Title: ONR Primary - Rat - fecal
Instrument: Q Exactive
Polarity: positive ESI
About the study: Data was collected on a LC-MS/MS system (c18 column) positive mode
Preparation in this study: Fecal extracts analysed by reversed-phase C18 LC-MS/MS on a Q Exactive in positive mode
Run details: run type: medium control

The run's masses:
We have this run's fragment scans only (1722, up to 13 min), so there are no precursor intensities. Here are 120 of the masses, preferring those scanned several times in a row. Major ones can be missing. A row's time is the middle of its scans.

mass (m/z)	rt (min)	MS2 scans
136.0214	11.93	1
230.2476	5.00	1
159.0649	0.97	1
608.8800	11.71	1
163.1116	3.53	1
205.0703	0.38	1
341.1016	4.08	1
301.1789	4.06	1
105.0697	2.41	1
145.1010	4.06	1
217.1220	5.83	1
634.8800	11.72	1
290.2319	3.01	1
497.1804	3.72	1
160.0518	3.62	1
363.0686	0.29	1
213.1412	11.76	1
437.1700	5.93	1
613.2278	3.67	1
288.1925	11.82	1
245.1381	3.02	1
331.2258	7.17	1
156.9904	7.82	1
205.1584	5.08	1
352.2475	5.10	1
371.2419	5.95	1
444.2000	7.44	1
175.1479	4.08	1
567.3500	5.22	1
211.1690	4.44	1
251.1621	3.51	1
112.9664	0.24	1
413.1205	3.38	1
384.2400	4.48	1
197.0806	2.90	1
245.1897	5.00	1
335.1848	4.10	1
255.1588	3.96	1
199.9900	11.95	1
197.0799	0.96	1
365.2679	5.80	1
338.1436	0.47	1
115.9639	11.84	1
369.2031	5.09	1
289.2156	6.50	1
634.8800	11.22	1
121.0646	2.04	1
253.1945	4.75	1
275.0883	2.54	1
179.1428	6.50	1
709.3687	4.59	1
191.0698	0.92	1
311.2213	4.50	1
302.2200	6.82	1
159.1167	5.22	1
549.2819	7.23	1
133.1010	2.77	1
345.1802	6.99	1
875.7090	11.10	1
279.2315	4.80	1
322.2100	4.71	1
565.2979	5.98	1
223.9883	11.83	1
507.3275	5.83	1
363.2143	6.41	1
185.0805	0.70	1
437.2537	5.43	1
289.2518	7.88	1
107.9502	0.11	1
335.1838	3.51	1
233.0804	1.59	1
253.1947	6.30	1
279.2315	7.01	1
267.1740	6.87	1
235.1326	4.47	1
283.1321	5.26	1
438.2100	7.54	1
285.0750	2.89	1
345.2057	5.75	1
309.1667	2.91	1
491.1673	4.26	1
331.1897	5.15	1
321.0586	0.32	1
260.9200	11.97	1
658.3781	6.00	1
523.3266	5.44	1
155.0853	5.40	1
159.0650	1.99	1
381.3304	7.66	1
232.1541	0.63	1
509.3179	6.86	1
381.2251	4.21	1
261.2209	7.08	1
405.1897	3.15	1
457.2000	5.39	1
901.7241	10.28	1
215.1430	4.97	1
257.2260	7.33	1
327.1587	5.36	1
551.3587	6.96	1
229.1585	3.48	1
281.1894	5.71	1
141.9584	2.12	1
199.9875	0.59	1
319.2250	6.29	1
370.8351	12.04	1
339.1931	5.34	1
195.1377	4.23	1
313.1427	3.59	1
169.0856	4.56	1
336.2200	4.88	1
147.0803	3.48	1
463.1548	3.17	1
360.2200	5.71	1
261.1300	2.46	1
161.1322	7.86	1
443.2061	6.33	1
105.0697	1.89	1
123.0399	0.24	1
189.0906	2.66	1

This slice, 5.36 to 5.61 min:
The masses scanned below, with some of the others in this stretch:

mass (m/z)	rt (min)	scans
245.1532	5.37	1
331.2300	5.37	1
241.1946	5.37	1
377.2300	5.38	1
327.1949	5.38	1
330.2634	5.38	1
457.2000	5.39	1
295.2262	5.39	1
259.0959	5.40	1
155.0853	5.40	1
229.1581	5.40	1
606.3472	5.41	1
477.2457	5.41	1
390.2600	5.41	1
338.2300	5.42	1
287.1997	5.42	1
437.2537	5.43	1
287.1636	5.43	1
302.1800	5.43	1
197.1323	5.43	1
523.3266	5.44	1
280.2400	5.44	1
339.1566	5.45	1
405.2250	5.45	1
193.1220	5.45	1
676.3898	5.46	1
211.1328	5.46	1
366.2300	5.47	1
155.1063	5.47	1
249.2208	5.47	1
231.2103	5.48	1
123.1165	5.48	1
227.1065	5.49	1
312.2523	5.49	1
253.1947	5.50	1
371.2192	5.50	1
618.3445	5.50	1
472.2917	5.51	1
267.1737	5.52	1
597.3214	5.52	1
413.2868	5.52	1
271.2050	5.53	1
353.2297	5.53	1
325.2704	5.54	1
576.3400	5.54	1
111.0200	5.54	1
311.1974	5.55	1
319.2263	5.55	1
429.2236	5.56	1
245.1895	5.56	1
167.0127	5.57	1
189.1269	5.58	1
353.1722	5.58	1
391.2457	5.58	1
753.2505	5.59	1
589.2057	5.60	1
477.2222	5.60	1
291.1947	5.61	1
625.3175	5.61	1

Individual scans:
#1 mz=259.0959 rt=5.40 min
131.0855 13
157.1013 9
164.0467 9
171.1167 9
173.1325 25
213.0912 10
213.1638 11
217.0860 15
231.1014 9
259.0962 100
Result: Ion formula C15H15O4+; adduct and structure open. Estimated probability 1.00.
Peaks: 131.0855 C10H11+; 157.1013 C12H13+; 164.0467 C9H8O3+•; 171.1167 C13H15+ loss of C2O4; 213.0912 C14H13O2+ loss of CH2O2; 217.0860 C13H13O3+ loss of C2H2O; 231.1014 C14H15O3+ loss of CO; 259.0962 precursor

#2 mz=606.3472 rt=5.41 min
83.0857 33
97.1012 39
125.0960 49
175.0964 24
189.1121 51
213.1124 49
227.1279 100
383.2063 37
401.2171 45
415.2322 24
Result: Tentative composition C29H52NO12+.
Peaks: 83.0857 C6H11+; 97.1012 C7H13+; 125.0960 C8H13O+; 175.0964 C8H15O4+; 189.1121 C9H17O4+; 213.1124 C11H17O4+; 227.1279 C12H19O4+; 383.2063 C20H31O7+; 401.2171 C20H33O8+; 415.2322 C21H35O8+

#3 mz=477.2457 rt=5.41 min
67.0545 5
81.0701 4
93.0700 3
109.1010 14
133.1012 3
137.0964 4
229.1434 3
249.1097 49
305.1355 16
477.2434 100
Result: Likely formula C24H38O8 ([M+Na]+, ion C24H38NaO8+). Estimated probability 0.76.
Peaks: 67.0545 C5H7+; 81.0701 C6H9+; 93.0700 C7H9+; 109.1010 C8H13+; 133.1012 C10H13+; 137.0964 C9H13O+; 229.1434 C12H21O4+; 249.1097 C12H18NaO4+; 305.1355 C15H22NaO5+; 477.2434 precursor

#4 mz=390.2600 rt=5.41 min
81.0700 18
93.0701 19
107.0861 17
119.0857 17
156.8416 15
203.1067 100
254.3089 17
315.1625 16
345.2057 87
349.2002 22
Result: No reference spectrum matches. Formula: undetermined. Small ions: 119.0857 C9H11+, 93.0701 C7H9+, 81.0700 C6H9+.

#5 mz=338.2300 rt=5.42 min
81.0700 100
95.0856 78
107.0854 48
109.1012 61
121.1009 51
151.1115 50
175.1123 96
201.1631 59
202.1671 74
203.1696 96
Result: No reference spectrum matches. Formula: undetermined. Small ions: 121.1009 C9H13+, 109.1012 C8H13+, 107.0854 C8H11+, 95.0856 C7H11+, 81.0700 C6H9+.

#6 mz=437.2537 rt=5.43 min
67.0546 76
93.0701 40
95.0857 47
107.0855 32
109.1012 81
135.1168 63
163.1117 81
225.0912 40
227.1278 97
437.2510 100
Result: Tentative composition C24H37O7+. Estimated probability 0.59.
Peaks: 67.0546 C5H7+; 93.0701 C7H9+; 95.0857 C7H11+; 107.0855 C8H11+; 109.1012 C8H13+; 135.1168 C10H15+; 163.1117 C11H15O+; 225.0912 C15H13O2+; 227.1278 C12H19O4+; 437.2510 precursor

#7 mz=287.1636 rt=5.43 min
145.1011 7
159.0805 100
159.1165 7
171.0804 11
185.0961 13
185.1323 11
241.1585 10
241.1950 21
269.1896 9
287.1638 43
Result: Likely formula C18H22O3 ([M+H]+, ion C18H23O3+). Estimated probability 0.95. Likely class: Prenol lipids.
Possible structures for C18H22O3 [M+H]+ (probability): 0.20 Cc1ccc2c(c1)C(=O)CC1C(C)(C(=O)O)CCCC21C; 0.03 Cc1ccc2c(c1)C1(C)CCCC(C)(C(=O)O)C1CC2=O (in silico); 0.77 other
Peaks: 145.1011 C11H13+; 159.0805 C11H11O+; 159.1165 C12H15+; 171.0804 C12H11O+; 185.0961 C13H13O+; 185.1323 C14H17+; 241.1585 C17H21O+ loss of CH2O2; 287.1638 precursor

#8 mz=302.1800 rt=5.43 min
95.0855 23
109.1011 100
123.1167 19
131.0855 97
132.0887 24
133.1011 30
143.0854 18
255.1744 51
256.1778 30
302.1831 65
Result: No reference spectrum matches. Formula: undetermined. Small ions: 123.1167 C9H15+, 109.1011 C8H13+, 95.0855 C7H11+.

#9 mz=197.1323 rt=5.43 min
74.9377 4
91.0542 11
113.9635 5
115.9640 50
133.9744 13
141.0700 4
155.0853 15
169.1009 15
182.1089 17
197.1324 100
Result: Tentative composition C15H17+.

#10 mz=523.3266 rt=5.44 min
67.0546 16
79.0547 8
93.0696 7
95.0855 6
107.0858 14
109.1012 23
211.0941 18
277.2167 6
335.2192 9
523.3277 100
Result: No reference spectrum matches. Formula: undetermined. Small ions: 109.1012 C8H13+, 107.0858 C8H11+, 95.0855 C7H11+, 93.0696 C7H9+, 79.0547 C6H7+, 67.0546 C5H7+.

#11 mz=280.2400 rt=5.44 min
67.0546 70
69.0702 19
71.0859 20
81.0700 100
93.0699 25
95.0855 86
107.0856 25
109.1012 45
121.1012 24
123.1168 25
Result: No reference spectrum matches. Formula: undetermined. Small ions: 123.1168 C9H15+, 121.1012 C9H13+, 109.1012 C8H13+, 107.0856 C8H11+, 95.0855 C7H11+, 93.0699 C7H9+, 81.0700 C6H9+, 71.0859 C5H11+, 69.0702 C5H9+, 67.0546 C5H7+.

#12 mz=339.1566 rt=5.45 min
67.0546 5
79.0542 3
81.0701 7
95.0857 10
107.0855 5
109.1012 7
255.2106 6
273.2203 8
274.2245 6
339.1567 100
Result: Ion formula C19H24NaO4+; adduct and structure open. This ion alone may not settle the call. Estimated probability 0.96.
Peaks: 67.0546 C5H7+; 79.0542 C6H7+; 81.0701 C6H9+; 95.0857 C7H11+; 107.0855 C8H11+; 109.1012 C8H13+; 339.1567 precursor

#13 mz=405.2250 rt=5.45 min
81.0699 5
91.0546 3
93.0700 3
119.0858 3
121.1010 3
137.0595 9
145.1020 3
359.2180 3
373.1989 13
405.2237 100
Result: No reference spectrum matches. Formula: undetermined. Neutral losses: CH4O to 373.1989. Small ions: 121.1010 C9H13+, 119.0858 C9H11+, 93.0700 C7H9+, 91.0546 C7H7+, 81.0699 C6H9+.

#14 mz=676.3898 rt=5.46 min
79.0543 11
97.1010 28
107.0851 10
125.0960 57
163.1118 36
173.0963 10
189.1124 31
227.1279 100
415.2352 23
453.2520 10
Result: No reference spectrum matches. Formula: undetermined. Small ions: 163.1118 C11H15O+, 125.0960 C8H13O+, 107.0851 C8H11+, 97.1010 C7H13+, 79.0543 C6H7+.

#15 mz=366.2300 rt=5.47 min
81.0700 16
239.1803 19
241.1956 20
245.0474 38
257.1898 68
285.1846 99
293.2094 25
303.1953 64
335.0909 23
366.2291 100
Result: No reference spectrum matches. Formula: undetermined. Small ions: 81.0700 C6H9+.

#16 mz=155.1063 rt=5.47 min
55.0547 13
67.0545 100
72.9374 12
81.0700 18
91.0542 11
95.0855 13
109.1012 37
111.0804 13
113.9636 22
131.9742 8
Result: Ion formula C9H15O2+; adduct and structure open. Estimated probability 1.00.
Peaks: 55.0547 C4H7+; 67.0545 C5H7+ loss of C4H8O2; 81.0700 C6H9+ loss of C3H6O2; 91.0542 C7H7+; 95.0855 C7H11+ loss of C2H4O2; 109.1012 C8H13+ loss of CH2O2; 111.0804 C7H11O+ loss of C2H4O

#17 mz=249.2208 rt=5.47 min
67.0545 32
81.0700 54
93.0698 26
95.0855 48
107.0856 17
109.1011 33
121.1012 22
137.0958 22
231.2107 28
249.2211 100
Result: Ion formula C17H29O+; adduct and structure open. Estimated probability 1.00.
Peaks: 67.0545 C5H7+; 81.0700 C6H9+; 93.0698 C7H9+; 95.0855 C7H11+; 107.0856 C8H11+; 109.1011 C8H13+; 121.1012 C9H13+; 137.0958 C9H13O+; 231.2107 C17H27+ loss of H2O; 249.2211 precursor

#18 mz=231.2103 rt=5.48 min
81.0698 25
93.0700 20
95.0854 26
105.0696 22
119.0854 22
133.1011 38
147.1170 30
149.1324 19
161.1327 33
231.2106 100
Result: Ion formula C17H27+; adduct and structure open. Estimated probability 1.00.
Peaks: 81.0698 C6H9+; 93.0700 C7H9+; 95.0854 C7H11+; 105.0696 C8H9+; 119.0854 C9H11+; 133.1011 C10H13+ loss of C7H14; 147.1170 C11H15+ loss of C6H12; 149.1324 C11H17+ loss of C6H10; 161.1327 C12H17+ loss of C5H10; 231.2106 precursor

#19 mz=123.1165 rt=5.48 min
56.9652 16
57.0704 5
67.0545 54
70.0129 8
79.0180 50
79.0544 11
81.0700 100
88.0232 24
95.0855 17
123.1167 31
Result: Ion formula C9H15+; adduct and structure open. This scan alone may not settle the call. Estimated probability 0.98.
Peaks: 57.0704 C4H9+ loss of C5H6; 67.0545 C5H7+ loss of C4H8; 79.0544 C6H7+ loss of C3H8; 81.0700 C6H9+ loss of C3H6; 95.0855 C7H11+ loss of C2H4; 123.1167 precursor

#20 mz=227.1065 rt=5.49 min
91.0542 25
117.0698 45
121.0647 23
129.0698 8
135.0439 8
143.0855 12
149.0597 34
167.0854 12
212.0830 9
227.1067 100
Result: Tentatively Pinosylvin methyl ether, COc1cc(O)cc(C=Cc2ccccc2)c1 or a related isomer (C15H14O2, [M+H]+). Estimated probability 0.51.
Possible structures for C15H14O2 [M+H]+ (probability): 0.38 Pinosylvin methyl ether, COc1cc(O)cc(C=Cc2ccccc2)c1; 0.04 C=C1C(OC)=CC(=O)C1C=Cc1ccccc1; 0.03 5-methoxy-2-[(E)-2-phenylethenyl]phenol, COc1ccc(C=Cc2ccccc2)c(O)c1; 0.55 other
Peaks: 91.0542 C7H7+; 117.0698 C9H9+; 121.0647 C8H9O+; 129.0698 C10H9+ loss of C5H6O2; 135.0439 C8H7O2+ loss of C7H8; 143.0855 C11H11+ loss of C4H4O2; 149.0597 C9H9O2+ loss of C6H6; 167.0854 C13H11+ loss of C2H4O2; 212.0830 C14H12O2+•; 227.1067 precursor

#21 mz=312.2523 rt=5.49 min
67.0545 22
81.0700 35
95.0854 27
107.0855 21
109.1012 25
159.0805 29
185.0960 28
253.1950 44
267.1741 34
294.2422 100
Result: Tentative composition C18H34NO3+. Estimated probability 0.83.
Peaks: 67.0545 C5H7+; 81.0700 C6H9+; 95.0854 C7H11+; 107.0855 C8H11+; 109.1012 C8H13+; 159.0805 C11H11O+; 294.2422 C18H32NO2+ loss of H2O

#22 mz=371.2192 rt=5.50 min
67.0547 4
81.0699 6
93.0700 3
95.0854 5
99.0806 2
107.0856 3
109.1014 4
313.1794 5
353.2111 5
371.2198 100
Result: Tentative composition C21H32NaO4+. Estimated probability 0.57.
Peaks: 67.0547 C5H7+; 81.0699 C6H9+; 93.0700 C7H9+; 95.0854 C7H11+; 99.0806 C6H11O+; 107.0856 C8H11+; 109.1014 C8H13+; 371.2198 precursor

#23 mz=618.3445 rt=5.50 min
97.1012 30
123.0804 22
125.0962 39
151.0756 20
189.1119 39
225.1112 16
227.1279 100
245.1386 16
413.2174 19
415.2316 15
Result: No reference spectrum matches. Formula: undetermined. Small ions: 151.0756 C9H11O2+, 125.0962 C8H13O+, 123.0804 C8H11O+, 97.1012 C7H13+.

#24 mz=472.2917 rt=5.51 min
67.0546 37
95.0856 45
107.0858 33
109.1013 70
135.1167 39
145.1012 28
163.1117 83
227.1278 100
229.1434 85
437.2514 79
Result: Likely formula C24H38O8 ([M+NH4]+, ion C24H42NO8+). Estimated probability 0.90.
Peaks: 67.0546 C5H7+; 95.0856 C7H11+; 107.0858 C8H11+; 109.1013 C8H13+; 135.1167 C10H15+; 145.1012 C11H13+; 163.1117 C11H15O+; 227.1278 C12H19O4+; 229.1434 C12H21O4+

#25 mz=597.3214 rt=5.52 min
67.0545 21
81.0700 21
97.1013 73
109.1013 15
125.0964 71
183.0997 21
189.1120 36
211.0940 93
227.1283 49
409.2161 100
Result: Tentative composition C29H50NaO11+. Estimated probability 0.85.
Peaks: 67.0545 C5H7+; 81.0700 C6H9+; 97.1013 C7H13+; 109.1013 C8H13+; 125.0964 C8H13O+; 183.0997 C8H16NaO3+; 189.1120 C9H17O4+; 211.0940 C9H16NaO4+; 227.1283 C12H19O4+

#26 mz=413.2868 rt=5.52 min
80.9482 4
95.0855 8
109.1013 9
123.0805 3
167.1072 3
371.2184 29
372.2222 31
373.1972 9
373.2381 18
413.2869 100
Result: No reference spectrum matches. Formula: undetermined. Small ions: 167.1072 C10H15O2+, 123.0805 C8H11O+, 109.1013 C8H13+, 95.0855 C7H11+.

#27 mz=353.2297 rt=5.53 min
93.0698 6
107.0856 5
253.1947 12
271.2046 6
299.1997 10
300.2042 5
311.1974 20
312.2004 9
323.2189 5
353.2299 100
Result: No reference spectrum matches. Formula: undetermined. Neutral losses: CH2O to 323.2189, 3 H2O to 299.1997. Small ions: 107.0856 C8H11+, 93.0698 C7H9+.

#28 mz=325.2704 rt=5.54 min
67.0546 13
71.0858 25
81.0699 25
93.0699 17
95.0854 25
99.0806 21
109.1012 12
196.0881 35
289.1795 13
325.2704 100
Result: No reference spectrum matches. Formula: undetermined. Small ions: 109.1012 C8H13+, 99.0806 C6H11O+, 95.0854 C7H11+, 93.0699 C7H9+, 81.0699 C6H9+, 71.0858 C5H11+, 67.0546 C5H7+.

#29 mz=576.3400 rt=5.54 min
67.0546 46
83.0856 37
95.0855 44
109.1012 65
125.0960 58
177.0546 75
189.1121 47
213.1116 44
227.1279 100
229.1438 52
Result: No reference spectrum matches. Ranked ion formulas (unconfirmed): C25H54NO11S+ 0.30; C28H51ClN3O7+ 0.12. Small ions: 125.0960 C8H13O+, 109.1012 C8H13+, 95.0855 C7H11+, 83.0856 C6H11+, 67.0546 C5H7+.

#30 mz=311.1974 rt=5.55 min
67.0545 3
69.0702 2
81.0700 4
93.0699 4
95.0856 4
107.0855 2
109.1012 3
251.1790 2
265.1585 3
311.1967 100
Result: Ion formula C19H28NaO2+; adduct and structure open. This ion alone may not settle the call. Estimated probability 0.91.
Peaks: 67.0545 C5H7+; 69.0702 C5H9+; 81.0700 C6H9+; 93.0699 C7H9+; 95.0856 C7H11+; 107.0855 C8H11+; 109.1012 C8H13+; 251.1790 C19H23+; 311.1967 precursor

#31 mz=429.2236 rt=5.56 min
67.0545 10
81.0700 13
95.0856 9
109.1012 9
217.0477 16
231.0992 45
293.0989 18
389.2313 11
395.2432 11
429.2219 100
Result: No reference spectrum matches. Ranked ion formulas (unconfirmed): C23H34NaO6+ 0.12. Small ions: 109.1012 C8H13+, 95.0856 C7H11+, 81.0700 C6H9+, 67.0545 C5H7+.

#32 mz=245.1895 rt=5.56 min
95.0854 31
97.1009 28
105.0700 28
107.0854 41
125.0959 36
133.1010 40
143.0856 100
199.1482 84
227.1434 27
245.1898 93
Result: Ion formula C17H25O+; adduct and structure open. Estimated probability 0.98.
Peaks: 95.0854 C7H11+; 97.1009 C7H13+; 105.0700 C8H9+; 107.0854 C8H11+; 125.0959 C8H13O+; 133.1010 C10H13+; 143.0856 C11H11+; 199.1482 C15H19+ loss of C2H6O; 245.1898 precursor

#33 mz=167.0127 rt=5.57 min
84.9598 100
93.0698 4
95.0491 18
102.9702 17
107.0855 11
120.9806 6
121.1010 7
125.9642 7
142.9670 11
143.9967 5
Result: Reads as inorganic or metal-containing ion. Estimated probability 0.80.

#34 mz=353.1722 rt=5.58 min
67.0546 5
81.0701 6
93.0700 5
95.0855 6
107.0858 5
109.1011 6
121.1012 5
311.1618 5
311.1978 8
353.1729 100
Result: Tentative composition C20H26NaO4+. This ion alone may not settle the call. Estimated probability 0.90.
Peaks: 67.0546 C5H7+; 81.0701 C6H9+; 93.0700 C7H9+; 95.0855 C7H11+; 107.0858 C8H11+; 109.1011 C8H13+; 121.1012 C9H13+; 311.1618 C18H24NaO3+ loss of C2H2O; 353.1729 precursor

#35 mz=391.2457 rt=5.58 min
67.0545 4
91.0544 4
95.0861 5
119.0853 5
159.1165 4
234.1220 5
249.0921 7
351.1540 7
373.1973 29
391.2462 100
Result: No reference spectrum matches. Formula: undetermined. Small ions: 159.1165 C12H15+, 119.0853 C9H11+, 95.0861 C7H11+, 91.0544 C7H7+, 67.0545 C5H7+.

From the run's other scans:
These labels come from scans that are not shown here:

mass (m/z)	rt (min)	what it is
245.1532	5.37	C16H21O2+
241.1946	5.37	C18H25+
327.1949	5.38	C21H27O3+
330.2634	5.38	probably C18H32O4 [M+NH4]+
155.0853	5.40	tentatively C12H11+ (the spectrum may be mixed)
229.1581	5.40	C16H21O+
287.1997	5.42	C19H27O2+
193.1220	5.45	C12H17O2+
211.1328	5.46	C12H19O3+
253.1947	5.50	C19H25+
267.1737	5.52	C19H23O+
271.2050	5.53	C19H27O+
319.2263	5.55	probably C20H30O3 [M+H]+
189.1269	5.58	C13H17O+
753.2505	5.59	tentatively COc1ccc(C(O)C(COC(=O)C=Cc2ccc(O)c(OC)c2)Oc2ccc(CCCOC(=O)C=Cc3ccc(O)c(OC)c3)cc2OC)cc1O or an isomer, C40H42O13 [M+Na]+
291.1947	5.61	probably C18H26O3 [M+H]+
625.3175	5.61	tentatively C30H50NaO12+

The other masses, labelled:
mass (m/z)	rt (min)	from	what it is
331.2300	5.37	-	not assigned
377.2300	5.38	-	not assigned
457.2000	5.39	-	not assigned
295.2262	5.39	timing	probably [M+H-H2O]+ of the molecule that gives 330.2634 (C18H32O4)
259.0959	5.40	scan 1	C15H15O4+
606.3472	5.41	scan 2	tentatively C29H52NO12+
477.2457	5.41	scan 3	probably C24H38O8 [M+Na]+
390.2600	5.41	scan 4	not assigned
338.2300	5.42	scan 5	not assigned
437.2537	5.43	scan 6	tentatively C24H37O7+
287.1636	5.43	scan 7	probably C18H22O3 [M+H]+
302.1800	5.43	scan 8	not assigned
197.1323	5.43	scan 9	tentatively C15H17+
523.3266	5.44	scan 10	not assigned
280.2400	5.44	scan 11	not assigned
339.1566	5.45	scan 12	probably C19H24NaO4+
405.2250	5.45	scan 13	not assigned
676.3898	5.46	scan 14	not assigned
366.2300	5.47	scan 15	not assigned
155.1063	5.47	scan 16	C9H15O2+
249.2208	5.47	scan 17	C17H29O+
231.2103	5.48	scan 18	C17H27+
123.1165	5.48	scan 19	probably C9H15+
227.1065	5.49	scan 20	tentatively Pinosylvin methyl ether or an isomer, C15H14O2 [M+H]+
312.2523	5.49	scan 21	tentatively C18H34NO3+
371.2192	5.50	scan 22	tentatively C21H32NaO4+
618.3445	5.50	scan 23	not assigned
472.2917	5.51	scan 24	probably C24H38O8 [M+NH4]+
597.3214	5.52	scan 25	tentatively C29H50NaO11+
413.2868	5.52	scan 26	not assigned
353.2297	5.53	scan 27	not assigned
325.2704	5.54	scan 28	not assigned
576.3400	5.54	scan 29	not assigned
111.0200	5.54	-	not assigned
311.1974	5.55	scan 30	probably C19H28NaO2+
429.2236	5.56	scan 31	not assigned
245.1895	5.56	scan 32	C17H25O+
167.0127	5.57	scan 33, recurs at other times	probably an inorganic or metal-containing ion (perhaps background, or a peak's tail)
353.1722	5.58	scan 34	tentatively C20H26NaO4+
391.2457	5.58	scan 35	not assigned
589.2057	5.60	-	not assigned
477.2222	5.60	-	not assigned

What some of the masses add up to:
- At 5.38 min, 2 masses probably come from one molecule, C18H32O4: 330.2634 [M+NH4]+ and 295.2262 [M+H-H2O]+.